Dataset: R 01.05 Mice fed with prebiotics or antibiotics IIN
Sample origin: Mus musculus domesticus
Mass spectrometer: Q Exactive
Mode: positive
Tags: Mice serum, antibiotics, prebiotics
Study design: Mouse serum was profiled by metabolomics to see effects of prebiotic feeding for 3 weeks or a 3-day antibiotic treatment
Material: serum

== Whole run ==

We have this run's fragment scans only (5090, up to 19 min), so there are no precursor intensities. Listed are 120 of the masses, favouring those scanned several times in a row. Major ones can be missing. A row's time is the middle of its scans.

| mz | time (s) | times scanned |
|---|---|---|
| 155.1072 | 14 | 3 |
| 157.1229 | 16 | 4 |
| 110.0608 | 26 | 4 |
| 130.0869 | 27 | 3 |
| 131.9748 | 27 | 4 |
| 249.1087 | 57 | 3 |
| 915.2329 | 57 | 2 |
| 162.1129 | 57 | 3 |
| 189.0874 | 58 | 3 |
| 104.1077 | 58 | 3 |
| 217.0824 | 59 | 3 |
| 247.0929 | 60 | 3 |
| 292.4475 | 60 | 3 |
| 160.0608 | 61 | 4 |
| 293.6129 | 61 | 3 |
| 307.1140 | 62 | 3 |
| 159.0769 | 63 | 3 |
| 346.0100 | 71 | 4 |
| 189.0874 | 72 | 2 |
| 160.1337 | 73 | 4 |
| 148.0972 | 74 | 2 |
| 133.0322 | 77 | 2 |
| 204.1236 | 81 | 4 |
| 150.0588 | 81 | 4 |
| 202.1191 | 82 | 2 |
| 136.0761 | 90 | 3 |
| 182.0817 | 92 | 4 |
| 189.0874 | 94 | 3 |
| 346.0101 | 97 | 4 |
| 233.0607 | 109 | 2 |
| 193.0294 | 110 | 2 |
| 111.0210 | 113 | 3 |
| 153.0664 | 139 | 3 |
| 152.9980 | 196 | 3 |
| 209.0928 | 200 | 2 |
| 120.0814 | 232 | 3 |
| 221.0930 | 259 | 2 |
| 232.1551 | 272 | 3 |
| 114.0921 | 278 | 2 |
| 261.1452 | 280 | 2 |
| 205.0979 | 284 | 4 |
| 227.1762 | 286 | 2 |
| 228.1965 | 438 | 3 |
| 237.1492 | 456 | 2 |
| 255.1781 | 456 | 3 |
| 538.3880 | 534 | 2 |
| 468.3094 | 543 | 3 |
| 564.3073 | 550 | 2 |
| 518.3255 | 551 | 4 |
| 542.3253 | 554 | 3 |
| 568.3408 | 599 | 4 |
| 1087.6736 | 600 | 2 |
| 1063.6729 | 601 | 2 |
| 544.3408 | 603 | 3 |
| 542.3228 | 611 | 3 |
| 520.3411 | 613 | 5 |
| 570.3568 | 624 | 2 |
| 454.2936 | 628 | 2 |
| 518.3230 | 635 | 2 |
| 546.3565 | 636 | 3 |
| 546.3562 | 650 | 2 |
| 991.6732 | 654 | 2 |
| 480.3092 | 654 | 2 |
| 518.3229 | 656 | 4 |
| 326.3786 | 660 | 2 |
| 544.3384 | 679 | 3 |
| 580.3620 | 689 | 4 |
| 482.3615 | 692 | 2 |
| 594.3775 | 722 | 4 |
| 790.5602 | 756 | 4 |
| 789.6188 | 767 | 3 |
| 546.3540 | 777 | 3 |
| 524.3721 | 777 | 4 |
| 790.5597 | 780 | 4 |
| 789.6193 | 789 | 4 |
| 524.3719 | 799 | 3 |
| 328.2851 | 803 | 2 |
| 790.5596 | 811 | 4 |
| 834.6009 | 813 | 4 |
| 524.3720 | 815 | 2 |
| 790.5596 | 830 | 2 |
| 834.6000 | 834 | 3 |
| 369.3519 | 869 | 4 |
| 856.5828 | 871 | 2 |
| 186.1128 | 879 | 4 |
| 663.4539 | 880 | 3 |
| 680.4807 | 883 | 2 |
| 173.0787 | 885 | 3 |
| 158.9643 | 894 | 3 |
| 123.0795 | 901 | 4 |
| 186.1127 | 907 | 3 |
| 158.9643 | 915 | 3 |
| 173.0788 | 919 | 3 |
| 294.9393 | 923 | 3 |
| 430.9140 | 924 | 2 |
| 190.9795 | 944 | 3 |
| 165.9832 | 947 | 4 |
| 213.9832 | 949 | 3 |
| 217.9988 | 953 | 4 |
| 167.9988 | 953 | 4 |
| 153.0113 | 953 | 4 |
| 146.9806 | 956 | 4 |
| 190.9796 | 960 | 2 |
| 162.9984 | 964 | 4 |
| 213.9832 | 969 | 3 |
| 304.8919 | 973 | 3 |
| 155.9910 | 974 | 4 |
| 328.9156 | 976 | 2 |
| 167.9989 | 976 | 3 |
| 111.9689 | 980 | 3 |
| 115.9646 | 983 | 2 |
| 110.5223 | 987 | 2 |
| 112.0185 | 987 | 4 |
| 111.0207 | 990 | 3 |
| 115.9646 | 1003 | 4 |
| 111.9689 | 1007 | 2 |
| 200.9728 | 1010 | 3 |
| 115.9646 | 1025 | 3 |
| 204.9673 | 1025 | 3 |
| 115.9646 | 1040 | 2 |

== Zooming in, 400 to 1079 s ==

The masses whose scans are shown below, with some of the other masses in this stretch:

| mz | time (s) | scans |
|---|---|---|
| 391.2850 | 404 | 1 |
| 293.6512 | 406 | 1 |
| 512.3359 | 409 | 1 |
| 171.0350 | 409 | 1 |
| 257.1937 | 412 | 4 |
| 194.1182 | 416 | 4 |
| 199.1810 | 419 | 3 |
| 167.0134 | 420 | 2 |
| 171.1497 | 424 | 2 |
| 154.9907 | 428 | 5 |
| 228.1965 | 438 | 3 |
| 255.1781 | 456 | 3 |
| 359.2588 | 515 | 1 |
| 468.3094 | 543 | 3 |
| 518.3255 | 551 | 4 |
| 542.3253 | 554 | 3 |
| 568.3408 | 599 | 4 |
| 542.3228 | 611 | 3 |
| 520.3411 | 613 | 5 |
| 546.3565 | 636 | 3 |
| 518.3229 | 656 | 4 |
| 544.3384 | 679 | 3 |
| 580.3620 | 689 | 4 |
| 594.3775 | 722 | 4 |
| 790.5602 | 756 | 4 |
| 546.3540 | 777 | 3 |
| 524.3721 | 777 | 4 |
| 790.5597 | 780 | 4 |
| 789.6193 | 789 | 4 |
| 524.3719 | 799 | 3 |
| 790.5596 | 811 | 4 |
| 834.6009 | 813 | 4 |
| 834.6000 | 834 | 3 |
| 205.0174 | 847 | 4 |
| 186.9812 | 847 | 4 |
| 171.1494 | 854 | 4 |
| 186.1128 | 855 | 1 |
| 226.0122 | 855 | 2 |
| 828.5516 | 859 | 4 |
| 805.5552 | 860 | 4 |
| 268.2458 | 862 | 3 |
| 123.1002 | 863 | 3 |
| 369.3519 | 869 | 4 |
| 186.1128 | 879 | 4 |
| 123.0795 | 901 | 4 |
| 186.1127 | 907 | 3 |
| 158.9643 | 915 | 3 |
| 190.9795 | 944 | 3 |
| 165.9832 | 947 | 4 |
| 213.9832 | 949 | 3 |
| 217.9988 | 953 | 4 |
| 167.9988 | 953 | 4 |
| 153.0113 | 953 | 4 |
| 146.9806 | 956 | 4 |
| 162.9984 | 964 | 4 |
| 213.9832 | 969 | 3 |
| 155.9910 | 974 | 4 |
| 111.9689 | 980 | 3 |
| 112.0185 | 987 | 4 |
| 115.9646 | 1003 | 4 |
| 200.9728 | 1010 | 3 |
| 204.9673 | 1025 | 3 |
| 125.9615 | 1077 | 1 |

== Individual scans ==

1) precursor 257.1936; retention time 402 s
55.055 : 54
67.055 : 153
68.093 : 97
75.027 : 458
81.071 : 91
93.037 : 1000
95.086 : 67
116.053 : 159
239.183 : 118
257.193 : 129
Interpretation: Probably not a sample metabolite as such: aluminium adduct ion, AlC13H28NO2+.

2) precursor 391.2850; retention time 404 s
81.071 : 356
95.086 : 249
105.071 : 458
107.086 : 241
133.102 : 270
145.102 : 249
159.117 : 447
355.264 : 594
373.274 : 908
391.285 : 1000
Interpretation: C24H39O4+; most likely C24H38O4 as [M+H]+. No structure assigned. Class: Steroids and steroid derivatives.
Fragment ions: 391.285 C24H39O4+ (precursor); 355.264 C24H35O2+ (2 H2O lost); 159.117 C12H15+; 145.102 C11H13+; 133.102 C10H13+; 107.086 C8H11+; 105.071 C8H9+; 95.086 C7H11+; 81.071 C6H9+
Chance of each structure for C24H38O4 [M+H]+: CC(CCC(=O)O)C1CCC2C3CC(=O)C4CC(O)CCC4(C)C3CCC12C, p=0.09; 3beta,7beta-Dihydroxychol-5-en-24-oic Acid, CC(CCC(=O)O)C1CCC2C3C(O)C=C4CC(O)CCC4(C)C3CCC12C, p=0.05; something else, p=0.86

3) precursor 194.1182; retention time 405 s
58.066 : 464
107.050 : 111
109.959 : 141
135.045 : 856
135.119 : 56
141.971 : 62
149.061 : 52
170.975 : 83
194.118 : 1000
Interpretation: Tentatively (4-carboxyphenyl)methyl-trimethylazanium, C[N+](C)(C)Cc1ccc(C(=O)O)cc1 (C11H16NO2, [M]+).
Fragment ions: 194.118 C11H16NO2+ (precursor); 149.061 C9H9O2+ (C2H7N lost); 135.045 C8H7O2+ (C3H9N lost); 107.050 C7H7O+ (C4H9NO lost); 58.066 C3H8N+
Chance of each structure for C11H16NO2 [M]+: (4-carboxyphenyl)methyl-trimethylazanium, C[N+](C)(C)Cc1ccc(C(=O)O)cc1, p=0.56; (3-carboxyphenyl)methyl-trimethylazanium, C[N+](C)(C)Cc1cccc(C(=O)O)c1, p=0.06; something else, p=0.38

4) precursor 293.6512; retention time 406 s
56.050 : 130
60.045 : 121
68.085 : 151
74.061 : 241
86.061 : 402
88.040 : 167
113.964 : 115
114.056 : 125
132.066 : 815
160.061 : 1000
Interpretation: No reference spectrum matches. No confident formula. Fragments with one fitting formula: 88.040 C3H6NO2+, 86.061 C4H8NO+, 74.061 C3H8NO+, 60.045 C2H6NO+, 56.050 C3H6N+.

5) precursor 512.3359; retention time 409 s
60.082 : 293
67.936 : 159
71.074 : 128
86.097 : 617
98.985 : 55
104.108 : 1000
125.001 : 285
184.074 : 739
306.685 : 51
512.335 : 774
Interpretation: A weak lead: LPC 16:0;O, C24H50NO8P, [M+H]+.
Fragment ions: 512.335 C24H51NO8P+ (precursor); 184.074 C5H15NO4P+; 125.001 C2H6O4P+; 104.108 C5H14NO+; 98.985 H4O4P+; 86.097 C5H12N+; 60.082 C3H10N+

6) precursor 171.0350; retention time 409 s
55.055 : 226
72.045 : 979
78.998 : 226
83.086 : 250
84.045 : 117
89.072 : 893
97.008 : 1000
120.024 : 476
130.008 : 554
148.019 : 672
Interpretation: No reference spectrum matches. No confident formula. Fragments with one fitting formula: 84.045 C4H6NO+.

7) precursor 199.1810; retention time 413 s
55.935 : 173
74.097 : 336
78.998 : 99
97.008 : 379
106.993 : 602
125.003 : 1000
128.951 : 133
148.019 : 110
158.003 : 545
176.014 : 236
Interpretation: Tentative composition C11H23N2O+. Some main peaks are unassigned, so the spectrum may be mixed.

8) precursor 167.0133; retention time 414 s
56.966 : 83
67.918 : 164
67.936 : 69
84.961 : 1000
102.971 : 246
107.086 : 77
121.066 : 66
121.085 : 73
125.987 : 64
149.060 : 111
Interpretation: Reads as inorganic or metal-containing ion.

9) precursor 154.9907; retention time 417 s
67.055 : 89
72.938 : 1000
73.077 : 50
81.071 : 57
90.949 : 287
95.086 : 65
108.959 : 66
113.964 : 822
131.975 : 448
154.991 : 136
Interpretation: Reads as inorganic or metal-containing ion.

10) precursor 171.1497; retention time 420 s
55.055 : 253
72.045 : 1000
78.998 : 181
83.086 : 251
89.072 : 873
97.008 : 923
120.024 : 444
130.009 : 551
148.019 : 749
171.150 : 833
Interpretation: C9H19N2O+; most likely C9H18N2O as [M+H]+. No structure assigned.

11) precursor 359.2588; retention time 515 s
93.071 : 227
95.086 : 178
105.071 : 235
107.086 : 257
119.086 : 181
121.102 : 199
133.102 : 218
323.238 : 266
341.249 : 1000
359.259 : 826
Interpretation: Level 3: related to the [M+H-H2O]+ ion of Deoxycholic acid, CC(CCC(=O)O)C1CCC2C3CCC4CC(O)CCC4(C)C3CC(O)C12C, with -CH4 (-16.0313 Da). Ion formula C23H35O3+. The link is tentative.
Fragment ions: 359.259 C23H35O3+ (precursor); 341.249 C23H33O2+ (H2O lost); 323.238 C23H31O+ (2 H2O lost); 133.102 C10H13+; 121.102 C9H13+; 119.086 C9H11+; 107.086 C8H11+; 105.071 C8H9+; 95.086 C7H11+; 93.071 C7H9+

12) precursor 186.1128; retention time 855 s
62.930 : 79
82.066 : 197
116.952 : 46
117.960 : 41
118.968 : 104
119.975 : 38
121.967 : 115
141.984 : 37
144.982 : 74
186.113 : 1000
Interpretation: Reads as inorganic or metal-containing ion. This scan alone may not settle the call.

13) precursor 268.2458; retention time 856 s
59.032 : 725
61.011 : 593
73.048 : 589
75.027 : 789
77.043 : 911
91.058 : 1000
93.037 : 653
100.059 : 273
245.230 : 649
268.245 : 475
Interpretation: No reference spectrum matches. No confident formula.

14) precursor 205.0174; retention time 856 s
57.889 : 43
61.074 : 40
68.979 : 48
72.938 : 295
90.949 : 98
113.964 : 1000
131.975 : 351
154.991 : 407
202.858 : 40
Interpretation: Reads as inorganic or metal-containing ion.

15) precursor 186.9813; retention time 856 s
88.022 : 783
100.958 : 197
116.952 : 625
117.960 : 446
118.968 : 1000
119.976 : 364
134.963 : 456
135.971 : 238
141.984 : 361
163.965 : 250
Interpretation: Reads as inorganic or metal-containing ion.

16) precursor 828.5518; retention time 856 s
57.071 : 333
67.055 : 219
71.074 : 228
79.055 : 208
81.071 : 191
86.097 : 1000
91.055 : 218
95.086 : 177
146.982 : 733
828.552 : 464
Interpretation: Probably PC 38:6, C46H80NO8P, as [M+Na]+.
Fragment ions: 828.552 C46H80NNaO8P+ (precursor); 146.982 C2H5NaO4P+; 95.086 C7H11+; 91.055 C7H7+; 86.097 C5H12N+; 81.071 C6H9+; 79.055 C6H7+; 67.055 C5H7+; 57.071 C4H9+

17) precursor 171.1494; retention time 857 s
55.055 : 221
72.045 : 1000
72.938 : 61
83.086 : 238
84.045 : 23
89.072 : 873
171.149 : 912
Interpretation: C9H19N2O+; most likely C9H18N2O as [M+H]+. No structure assigned.
Fragment ions: 171.149 C9H19N2O+ (precursor); 89.072 C3H9N2O+ (C6H10 lost); 83.086 C6H11+ (C3H8N2O lost); 72.045 C3H6NO+ (C6H13N lost); 55.055 C4H7+
Chance of each structure for C9H18N2O [M+H]+: 3-Cyclohexyl-1,1-dimethylurea, CN(C)C(=O)NC1CCCCC1, p=0.28; something else, p=0.72

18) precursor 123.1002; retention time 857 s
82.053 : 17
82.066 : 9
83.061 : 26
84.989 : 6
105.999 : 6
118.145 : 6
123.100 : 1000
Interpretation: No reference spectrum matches. No confident formula.

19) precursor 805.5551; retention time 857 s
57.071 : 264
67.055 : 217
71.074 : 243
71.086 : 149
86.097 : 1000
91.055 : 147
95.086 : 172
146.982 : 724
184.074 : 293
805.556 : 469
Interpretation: Probably PC 36:4, C44H80NO8P, as [M+Na]+. What was isolated is the M+1 isotope of that ion.

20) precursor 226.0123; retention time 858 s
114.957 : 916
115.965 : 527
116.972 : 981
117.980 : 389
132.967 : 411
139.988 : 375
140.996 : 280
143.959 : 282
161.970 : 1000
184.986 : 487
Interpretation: Reads as inorganic or metal-containing ion.

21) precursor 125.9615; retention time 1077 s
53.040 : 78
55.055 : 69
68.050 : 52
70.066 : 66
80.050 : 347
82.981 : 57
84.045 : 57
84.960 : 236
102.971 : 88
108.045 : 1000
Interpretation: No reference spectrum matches. No confident formula.

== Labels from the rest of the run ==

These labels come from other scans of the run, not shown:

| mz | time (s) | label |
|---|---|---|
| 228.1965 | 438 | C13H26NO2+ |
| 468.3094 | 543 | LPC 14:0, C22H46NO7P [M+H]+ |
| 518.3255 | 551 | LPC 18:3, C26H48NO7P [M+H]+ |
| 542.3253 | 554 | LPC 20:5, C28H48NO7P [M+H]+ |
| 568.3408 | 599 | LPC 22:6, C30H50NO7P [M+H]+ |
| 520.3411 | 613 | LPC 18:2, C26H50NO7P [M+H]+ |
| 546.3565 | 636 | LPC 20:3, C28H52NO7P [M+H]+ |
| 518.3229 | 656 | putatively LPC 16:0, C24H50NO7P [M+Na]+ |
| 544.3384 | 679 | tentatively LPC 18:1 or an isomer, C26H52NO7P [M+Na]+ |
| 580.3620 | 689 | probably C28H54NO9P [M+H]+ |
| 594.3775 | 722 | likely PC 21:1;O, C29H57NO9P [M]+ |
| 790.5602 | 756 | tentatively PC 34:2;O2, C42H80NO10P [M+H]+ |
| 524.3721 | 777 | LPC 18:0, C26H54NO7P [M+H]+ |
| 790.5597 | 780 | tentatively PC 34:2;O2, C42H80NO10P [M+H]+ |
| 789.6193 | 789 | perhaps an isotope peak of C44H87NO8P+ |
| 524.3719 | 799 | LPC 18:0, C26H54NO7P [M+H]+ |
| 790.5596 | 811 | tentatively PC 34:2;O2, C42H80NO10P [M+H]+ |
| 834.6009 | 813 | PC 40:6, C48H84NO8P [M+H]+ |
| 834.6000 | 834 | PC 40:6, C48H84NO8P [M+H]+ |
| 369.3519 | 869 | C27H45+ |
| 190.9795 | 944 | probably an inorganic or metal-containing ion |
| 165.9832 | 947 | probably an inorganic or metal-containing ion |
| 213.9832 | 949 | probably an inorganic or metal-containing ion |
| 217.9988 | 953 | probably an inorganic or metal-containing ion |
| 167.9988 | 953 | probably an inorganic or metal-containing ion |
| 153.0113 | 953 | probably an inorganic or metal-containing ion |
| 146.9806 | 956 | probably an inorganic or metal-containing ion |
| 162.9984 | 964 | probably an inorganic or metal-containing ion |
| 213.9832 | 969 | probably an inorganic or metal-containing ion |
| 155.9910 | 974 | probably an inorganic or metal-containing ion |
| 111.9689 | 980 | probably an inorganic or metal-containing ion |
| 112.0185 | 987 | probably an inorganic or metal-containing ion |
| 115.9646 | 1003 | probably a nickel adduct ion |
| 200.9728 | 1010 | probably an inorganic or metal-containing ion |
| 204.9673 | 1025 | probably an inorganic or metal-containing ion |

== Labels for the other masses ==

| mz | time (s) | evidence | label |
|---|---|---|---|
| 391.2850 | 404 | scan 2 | probably C24H38O4 [M+H]+ |
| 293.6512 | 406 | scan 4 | unknown |
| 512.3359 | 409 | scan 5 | tentatively LPC 16:0;O, C24H50NO8P [M+H]+ |
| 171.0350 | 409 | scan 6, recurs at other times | unknown (perhaps background, or a peak's tail) |
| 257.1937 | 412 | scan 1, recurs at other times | probably an aluminium adduct ion (perhaps background, or a peak's tail) |
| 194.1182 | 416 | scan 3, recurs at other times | tentatively (4-carboxyphenyl)methyl-trimethylazanium, C11H16NO2 [M]+, usually a lab contaminant (perhaps background, or a peak's tail) |
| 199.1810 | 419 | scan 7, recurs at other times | tentatively C11H23N2O+ (the spectrum may be mixed) (perhaps background, or a peak's tail) |
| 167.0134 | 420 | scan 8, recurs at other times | probably an inorganic or metal-containing ion (perhaps background, or a peak's tail) |
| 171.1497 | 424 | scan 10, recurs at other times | probably C9H18N2O [M+H]+ (perhaps background, or a peak's tail) |
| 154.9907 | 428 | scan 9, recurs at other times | probably an inorganic or metal-containing ion (perhaps background, or a peak's tail) |
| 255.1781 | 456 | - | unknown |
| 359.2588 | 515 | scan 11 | C23H35O3+ |
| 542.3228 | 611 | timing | probably [M+Na]+ of the molecule that gives 520.3411 (LPC 18:2) |
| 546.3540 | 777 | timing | probably [M+Na]+ of the molecule that gives 524.3721 (LPC 18:0) |
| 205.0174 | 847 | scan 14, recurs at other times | probably an inorganic or metal-containing ion (perhaps background, or a peak's tail) |
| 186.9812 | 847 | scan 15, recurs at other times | probably an inorganic or metal-containing ion (perhaps background, or a peak's tail) |
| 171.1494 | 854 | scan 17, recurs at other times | probably C9H18N2O [M+H]+ (perhaps background, or a peak's tail) |
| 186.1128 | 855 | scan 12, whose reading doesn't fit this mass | unknown |
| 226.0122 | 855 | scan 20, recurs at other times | probably an inorganic or metal-containing ion (perhaps background, or a peak's tail) |
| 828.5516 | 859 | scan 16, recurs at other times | likely PC 38:6, C46H80NO8P [M+Na]+ (perhaps background, or a peak's tail) |
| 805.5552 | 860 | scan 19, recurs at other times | perhaps an isotope peak of C44H80NNaO8P+ (perhaps background, or a peak's tail) |
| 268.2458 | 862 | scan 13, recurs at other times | unknown (perhaps background, or a peak's tail) |
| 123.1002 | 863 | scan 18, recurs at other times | unknown (perhaps background, or a peak's tail) |
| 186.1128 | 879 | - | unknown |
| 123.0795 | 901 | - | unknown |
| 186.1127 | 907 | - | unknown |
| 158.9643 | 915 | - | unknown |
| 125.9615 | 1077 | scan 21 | unknown |

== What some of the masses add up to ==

- At 613 s, 2 masses probably come from one molecule, LPC 18:2 (C26H50NO7P): 520.3411 [M+H]+ and 542.3228 [M+Na]+.
- At 777 s, 2 masses probably come from one molecule, LPC 18:0 (C26H54NO7P): 524.3721 [M+H]+ and 546.3540 [M+Na]+.